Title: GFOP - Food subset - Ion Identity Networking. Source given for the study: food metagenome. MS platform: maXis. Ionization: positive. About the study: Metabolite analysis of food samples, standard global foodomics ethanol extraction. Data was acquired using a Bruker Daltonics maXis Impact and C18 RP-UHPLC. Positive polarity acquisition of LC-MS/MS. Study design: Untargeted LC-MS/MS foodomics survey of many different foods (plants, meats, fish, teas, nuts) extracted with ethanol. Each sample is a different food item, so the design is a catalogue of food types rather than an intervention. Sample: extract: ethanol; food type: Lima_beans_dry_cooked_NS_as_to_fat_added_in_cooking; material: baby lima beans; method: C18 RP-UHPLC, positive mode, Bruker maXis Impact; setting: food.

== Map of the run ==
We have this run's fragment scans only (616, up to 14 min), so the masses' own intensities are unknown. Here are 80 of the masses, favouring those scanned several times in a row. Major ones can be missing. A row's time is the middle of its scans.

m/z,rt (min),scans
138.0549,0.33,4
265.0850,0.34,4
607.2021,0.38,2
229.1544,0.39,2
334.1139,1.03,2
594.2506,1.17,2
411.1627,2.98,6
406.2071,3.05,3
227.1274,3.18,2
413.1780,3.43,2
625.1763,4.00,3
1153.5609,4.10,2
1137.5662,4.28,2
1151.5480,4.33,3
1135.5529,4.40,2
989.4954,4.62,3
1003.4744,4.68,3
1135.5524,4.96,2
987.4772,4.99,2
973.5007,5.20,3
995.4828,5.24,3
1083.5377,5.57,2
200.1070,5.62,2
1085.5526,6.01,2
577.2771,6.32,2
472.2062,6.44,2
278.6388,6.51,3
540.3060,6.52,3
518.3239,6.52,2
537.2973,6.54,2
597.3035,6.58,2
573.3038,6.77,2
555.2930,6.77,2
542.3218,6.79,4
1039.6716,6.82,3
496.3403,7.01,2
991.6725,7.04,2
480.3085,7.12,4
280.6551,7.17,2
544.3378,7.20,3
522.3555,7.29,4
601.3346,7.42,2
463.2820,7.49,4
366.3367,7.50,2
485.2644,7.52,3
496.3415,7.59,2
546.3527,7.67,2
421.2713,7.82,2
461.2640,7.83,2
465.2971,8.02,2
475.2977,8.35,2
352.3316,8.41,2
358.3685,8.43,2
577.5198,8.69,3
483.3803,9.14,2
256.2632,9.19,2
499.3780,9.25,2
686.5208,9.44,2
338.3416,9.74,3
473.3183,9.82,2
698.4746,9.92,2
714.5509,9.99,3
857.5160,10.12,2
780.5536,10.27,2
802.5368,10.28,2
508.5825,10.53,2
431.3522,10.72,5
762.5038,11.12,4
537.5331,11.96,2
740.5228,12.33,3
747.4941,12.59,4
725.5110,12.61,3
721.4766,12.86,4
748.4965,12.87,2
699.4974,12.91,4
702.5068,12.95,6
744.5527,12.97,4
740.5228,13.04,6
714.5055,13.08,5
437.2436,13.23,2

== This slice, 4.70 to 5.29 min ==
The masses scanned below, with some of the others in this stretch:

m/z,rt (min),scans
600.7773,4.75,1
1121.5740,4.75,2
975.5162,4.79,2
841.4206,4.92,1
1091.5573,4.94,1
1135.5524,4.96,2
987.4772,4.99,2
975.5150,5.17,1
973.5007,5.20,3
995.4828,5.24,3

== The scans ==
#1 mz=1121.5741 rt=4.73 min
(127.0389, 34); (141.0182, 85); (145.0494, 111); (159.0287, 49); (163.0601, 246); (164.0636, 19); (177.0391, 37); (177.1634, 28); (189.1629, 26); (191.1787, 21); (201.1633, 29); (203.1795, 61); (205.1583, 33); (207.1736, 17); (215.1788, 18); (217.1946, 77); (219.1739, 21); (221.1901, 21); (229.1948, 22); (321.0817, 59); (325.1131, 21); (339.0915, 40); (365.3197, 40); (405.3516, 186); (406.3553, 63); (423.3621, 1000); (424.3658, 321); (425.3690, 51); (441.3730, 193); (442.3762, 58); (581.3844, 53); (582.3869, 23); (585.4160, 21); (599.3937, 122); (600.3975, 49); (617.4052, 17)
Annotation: Fragments: 441.3730 C30H49O2+, 423.3621 C30H47O+, 405.3516 C30H45+, 163.0601 C6H11O5+. [M+H]+ of C54H88O24; a weak lead is Camellioside D, CC1(C)CCC2(CO)C(O)CC3(C)C(=CCC4C5(C)CCC(OC6OC(C(=O)O)C(O)C(OC7OC(CO)C(O)C(O)C7OC7OC(CO)C(O)C(O)C7O)C6OC6OC(CO)C(O)C(O)C6O)C(C)(C)C5CCC43C)C2C1 or something close to it. Class: Prenol lipids.
Candidates for C54H88O24 [M+H]+, with the chance of each: Camellioside D, CC1(C)CCC2(CO)C(O)CC3(C)C(=CCC4C5(C)CCC(OC6OC(C(=O)O)C(O)C(OC7OC(CO)C(O)C(O)C7OC7OC(CO)C(O)C(O)C7O)C6OC6OC(CO)C(O)C(O)C6O)C(C)(C)C5CCC43C)C2C1 (0.07) | CC1(C)CC(OC2OC(CO)C(O)C(O)C2O)C2(C)CCC3(C)C(=CCC4C5(C)CCC(OC6OC(C(=O)O)C(O)C(O)C6OC6OC(CO)C(O)C(O)C6OC6OC(CO)C(O)C(O)C6O)C(C)(CO)C5CCC43C)C2C1 (in silico) (0.03) | none of these (0.90)

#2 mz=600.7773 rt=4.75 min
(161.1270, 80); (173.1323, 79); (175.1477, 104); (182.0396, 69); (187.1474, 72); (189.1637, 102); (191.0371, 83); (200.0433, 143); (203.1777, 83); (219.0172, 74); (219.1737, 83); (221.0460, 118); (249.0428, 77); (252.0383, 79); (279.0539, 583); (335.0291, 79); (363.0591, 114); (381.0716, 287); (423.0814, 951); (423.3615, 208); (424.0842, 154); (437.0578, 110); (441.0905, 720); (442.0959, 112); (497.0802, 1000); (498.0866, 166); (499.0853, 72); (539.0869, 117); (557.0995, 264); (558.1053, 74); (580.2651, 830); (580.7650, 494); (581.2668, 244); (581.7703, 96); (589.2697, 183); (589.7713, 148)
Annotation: Fragments with one fitting formula: 173.1323 C13H17+.

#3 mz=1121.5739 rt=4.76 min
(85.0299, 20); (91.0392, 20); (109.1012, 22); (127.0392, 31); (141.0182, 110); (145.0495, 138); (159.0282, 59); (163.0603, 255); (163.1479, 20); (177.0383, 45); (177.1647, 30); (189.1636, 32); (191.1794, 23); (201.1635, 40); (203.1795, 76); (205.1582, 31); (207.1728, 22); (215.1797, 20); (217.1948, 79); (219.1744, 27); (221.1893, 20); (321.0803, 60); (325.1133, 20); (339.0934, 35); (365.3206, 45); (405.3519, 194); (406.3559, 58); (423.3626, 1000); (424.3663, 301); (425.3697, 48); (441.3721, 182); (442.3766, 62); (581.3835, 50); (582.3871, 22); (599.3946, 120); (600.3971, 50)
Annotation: Fragment formulas: 423.3626 C30H47O+, 163.0603 C6H11O5+. [M+H]+ of C54H88O24; a weak lead is Camellioside D, CC1(C)CCC2(CO)C(O)CC3(C)C(=CCC4C5(C)CCC(OC6OC(C(=O)O)C(O)C(OC7OC(CO)C(O)C(O)C7OC7OC(CO)C(O)C(O)C7O)C6OC6OC(CO)C(O)C(O)C6O)C(C)(C)C5CCC43C)C2C1 or something close to it.
Candidates for C54H88O24 [M+H]+, with the chance of each: Camellioside D, CC1(C)CCC2(CO)C(O)CC3(C)C(=CCC4C5(C)CCC(OC6OC(C(=O)O)C(O)C(OC7OC(CO)C(O)C(O)C7OC7OC(CO)C(O)C(O)C7O)C6OC6OC(CO)C(O)C(O)C6O)C(C)(C)C5CCC43C)C2C1 (0.07) | CC1(C)CC(OC2OC(CO)C(O)C(O)C2O)C2(C)CCC3(C)C(=CCC4C5(C)CCC(OC6OC(C(=O)O)C(O)C(O)C6OC6OC(CO)C(O)C(O)C6OC6OC(CO)C(O)C(O)C6O)C(C)(CO)C5CCC43C)C2C1 (in silico) (0.03) | none of these (0.90)

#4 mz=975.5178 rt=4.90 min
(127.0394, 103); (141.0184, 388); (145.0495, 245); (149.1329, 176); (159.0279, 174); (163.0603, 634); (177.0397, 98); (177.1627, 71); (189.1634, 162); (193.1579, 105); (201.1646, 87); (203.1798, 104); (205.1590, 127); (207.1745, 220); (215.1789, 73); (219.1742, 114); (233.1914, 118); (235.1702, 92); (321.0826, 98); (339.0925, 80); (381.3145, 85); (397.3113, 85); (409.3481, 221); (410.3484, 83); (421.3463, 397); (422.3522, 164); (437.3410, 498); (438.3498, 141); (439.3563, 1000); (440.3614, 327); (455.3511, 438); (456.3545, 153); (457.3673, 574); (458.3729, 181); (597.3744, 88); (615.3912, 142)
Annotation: Likely formula C48H78O20 ([M+H]+, ion C48H79O20+).

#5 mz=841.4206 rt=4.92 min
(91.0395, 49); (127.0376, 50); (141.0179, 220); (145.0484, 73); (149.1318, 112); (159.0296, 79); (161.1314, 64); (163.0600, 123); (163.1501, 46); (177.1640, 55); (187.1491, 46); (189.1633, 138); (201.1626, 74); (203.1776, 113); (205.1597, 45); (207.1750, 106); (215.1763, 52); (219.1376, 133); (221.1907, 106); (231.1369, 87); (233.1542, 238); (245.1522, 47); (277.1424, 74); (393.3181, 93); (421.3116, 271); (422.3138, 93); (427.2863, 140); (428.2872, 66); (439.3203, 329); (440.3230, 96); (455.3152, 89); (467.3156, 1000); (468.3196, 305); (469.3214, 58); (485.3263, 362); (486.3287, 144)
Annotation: Assigned product ions: 485.3263 C30H45O5+, 467.3156 C30H43O4+. Likely formula C42H64O17 ([M+H]+, ion C42H65O17+).

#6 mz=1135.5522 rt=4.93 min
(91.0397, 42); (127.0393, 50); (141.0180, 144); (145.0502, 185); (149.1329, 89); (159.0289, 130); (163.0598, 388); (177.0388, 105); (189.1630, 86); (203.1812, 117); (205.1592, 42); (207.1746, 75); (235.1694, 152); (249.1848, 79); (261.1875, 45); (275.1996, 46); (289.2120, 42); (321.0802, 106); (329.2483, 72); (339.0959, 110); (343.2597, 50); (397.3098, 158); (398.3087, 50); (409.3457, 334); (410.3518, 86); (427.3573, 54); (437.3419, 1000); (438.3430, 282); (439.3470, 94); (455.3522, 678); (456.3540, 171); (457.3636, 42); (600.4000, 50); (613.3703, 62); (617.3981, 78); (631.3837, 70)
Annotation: Likely formula C54H86O25 ([M+H]+, ion C54H87O25+). Class: Prenol lipids.

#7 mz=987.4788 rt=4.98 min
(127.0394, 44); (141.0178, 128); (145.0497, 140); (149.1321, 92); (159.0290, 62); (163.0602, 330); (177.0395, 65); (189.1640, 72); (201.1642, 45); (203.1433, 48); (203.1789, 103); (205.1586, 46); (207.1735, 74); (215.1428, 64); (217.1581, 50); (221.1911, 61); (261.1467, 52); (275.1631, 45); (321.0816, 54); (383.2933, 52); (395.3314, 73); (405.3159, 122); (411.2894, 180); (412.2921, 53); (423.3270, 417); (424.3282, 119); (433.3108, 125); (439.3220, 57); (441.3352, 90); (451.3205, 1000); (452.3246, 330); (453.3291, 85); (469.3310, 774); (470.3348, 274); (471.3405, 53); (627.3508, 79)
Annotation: Likely formula C48H74O21 ([M+H]+, ion C48H75O21+).
Candidates for C48H74O21 [M+H]+, with the chance of each: CC1(C(=O)O)CC(=O)C2(C)CCC3(C)C(=CCC4C5(C)CCC(OC6OC(C(=O)O)C(O)C(O)C6OC6OC(CO)C(O)C(O)C6OC6OC(CO)C(O)C(O)C6O)C(C)(CO)C5CCC43C)C2C1 (0.13) | none of these (0.87)

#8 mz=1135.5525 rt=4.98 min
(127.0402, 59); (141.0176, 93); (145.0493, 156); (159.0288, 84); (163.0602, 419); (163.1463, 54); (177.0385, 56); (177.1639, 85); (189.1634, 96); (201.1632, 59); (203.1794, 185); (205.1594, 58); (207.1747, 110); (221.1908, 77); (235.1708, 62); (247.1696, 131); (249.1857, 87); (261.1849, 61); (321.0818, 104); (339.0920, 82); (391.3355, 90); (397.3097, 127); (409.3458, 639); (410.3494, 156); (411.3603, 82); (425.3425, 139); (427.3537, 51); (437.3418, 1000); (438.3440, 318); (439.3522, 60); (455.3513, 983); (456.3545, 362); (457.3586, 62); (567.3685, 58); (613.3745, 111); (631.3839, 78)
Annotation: Likely formula C54H86O25 ([M+H]+, ion C54H87O25+). Class: Prenol lipids.

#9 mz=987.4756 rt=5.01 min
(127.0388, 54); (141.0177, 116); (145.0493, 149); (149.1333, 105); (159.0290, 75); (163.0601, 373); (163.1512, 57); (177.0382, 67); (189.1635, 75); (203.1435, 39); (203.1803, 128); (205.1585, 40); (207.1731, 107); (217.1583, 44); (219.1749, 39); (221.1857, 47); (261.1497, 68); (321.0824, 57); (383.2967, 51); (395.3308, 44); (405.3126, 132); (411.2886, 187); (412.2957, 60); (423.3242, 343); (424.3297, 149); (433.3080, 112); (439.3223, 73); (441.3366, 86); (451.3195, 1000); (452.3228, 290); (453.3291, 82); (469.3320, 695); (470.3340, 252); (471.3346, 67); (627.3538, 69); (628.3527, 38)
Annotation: Likely formula C48H74O21 ([M+H]+, ion C48H75O21+).
Candidates for C48H74O21 [M+H]+, with the chance of each: CC1(C(=O)O)CC(=O)C2(C)CCC3(C)C(=CCC4C5(C)CCC(OC6OC(C(=O)O)C(O)C(O)C6OC6OC(CO)C(O)C(O)C6OC6OC(CO)C(O)C(O)C6O)C(C)(CO)C5CCC43C)C2C1 (0.13) | none of these (0.87)

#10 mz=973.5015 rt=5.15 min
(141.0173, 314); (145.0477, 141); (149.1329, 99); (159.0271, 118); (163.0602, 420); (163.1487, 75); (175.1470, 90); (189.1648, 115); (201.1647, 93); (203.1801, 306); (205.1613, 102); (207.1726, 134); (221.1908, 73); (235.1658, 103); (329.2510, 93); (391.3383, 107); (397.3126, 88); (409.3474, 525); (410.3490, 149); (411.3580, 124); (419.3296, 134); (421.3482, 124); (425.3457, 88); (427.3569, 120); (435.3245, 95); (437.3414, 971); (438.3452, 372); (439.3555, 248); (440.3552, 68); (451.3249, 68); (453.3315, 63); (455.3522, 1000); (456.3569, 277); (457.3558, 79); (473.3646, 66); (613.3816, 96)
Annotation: Assigned ions: 455.3522 C30H47O3+, 437.3414 C30H45O2+, 409.3474 C29H45O+. Likely formula C48H76O20 ([M+H]+, ion C48H77O20+).

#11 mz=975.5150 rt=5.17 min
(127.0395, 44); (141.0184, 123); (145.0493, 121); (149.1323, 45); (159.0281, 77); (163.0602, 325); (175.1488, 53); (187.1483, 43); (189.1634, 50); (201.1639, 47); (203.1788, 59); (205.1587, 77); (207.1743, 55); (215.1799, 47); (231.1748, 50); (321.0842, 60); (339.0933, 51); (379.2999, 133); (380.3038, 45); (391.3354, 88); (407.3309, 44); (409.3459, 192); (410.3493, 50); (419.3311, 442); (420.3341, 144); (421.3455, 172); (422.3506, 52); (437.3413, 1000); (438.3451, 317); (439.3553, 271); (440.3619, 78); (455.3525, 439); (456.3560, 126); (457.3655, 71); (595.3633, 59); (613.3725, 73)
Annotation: Fragments: 455.3525 C30H47O3+, 437.3413 C30H45O2+, 419.3311 C30H43O+. [M+H]+ of C48H78O20; a weak lead is CC1OC(OC2C(OC3C(O)C(OC4CCC5(C)C(CCC6(C)C5CC=C5C7CC(C)(C)C(O)C(O)C7(CO)C(O)CC56C)C4(C)C)OC(C(=O)O)C3O)OC(CO)C(O)C2O)C(O)C(O)C1O or something close to it. Class: Prenol lipids.

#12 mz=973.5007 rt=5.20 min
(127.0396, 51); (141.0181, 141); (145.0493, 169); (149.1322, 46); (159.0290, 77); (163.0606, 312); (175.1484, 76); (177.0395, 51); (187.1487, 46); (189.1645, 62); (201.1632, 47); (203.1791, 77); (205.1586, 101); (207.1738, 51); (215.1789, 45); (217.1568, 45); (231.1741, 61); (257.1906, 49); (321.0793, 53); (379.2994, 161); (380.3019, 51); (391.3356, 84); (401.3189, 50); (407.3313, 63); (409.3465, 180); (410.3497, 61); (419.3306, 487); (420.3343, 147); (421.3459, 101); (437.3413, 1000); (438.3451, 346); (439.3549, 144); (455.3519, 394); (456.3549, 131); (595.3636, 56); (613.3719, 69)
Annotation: Likely formula C48H76O20 ([M+H]+, ion C48H77O20+).

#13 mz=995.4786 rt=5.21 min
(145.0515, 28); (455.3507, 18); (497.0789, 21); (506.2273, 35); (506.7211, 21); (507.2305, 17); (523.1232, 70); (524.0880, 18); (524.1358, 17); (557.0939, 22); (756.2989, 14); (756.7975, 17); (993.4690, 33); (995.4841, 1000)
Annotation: Comes out with scan 10, and the two masses fit one molecule, C48H76O20, as [M+H]+ there and [M+Na]+ here. The ion is then C48H76NaO20+.

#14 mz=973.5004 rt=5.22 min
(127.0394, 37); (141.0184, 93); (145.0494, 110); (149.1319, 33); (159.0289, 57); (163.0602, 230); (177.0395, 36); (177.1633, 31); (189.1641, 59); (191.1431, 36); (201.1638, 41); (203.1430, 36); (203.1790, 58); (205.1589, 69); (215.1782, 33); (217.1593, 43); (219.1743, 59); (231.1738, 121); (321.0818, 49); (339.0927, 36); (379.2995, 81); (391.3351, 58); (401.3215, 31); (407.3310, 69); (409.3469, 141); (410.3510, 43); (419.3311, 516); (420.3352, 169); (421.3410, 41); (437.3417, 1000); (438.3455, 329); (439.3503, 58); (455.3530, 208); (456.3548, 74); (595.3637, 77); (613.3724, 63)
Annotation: Assigned product ions: 455.3530 C30H47O3+, 437.3417 C30H45O2+, 419.3311 C30H43O+, 409.3469 C29H45O+, 231.1738 C16H23O+, 163.0602 C6H11O5+. Likely formula C48H76O20 ([M+H]+, ion C48H77O20+).

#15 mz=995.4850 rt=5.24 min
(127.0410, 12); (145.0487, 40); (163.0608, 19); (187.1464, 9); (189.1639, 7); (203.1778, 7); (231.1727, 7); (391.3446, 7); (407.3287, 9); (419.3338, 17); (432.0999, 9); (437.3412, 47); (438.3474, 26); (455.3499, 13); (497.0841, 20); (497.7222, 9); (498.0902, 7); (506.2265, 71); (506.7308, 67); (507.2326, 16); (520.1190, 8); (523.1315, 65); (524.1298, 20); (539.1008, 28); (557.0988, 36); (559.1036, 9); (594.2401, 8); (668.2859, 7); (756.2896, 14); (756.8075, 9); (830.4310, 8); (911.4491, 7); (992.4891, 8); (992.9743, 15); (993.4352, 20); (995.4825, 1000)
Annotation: Comes out with scan 10, and together they fit one molecule, C48H76O20, as [M+H]+ there and [M+Na]+ here. That would make the ion C48H76NaO20+.

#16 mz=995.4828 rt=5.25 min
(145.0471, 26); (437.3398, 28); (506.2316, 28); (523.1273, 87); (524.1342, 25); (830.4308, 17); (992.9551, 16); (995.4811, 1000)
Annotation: Elutes with scan 10, and together they fit one molecule, C48H76O20, as [M+H]+ there and [M+Na]+ here. So this ion is probably C48H76NaO20+.

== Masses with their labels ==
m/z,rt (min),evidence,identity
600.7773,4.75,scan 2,unassigned
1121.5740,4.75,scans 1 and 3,"tentatively Camellioside D or an isomer, C54H88O24 [M+H]+"
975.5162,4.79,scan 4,probably C48H78O20 [M+H]+
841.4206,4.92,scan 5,probably C42H64O17 [M+H]+
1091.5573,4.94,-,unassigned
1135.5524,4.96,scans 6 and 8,probably C54H86O25 [M+H]+
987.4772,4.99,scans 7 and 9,probably C48H74O21 [M+H]+
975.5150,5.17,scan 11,"tentatively CC1OC(OC2C(OC3C(O)C(OC4CCC5(C)C(CCC6(C)C5CC=C5C7CC(C)(C)C(O)C(O)C7(CO)C(O)CC56C)C4(C)C)OC(C(=O)O)C3O)OC(CO)C(O)C2O)C(O)C(O)C1O or an isomer, C48H78O20 [M+H]+"
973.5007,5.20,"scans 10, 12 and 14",probably C48H76O20 [M+H]+
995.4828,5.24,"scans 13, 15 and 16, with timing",probably [M+Na]+ of the molecule that gives 973.5007 (C48H76O20)

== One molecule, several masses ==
- At 5.20 min, 2 masses probably come from one molecule, C48H76O20: 973.5007 [M+H]+ and 995.4828 [M+Na]+.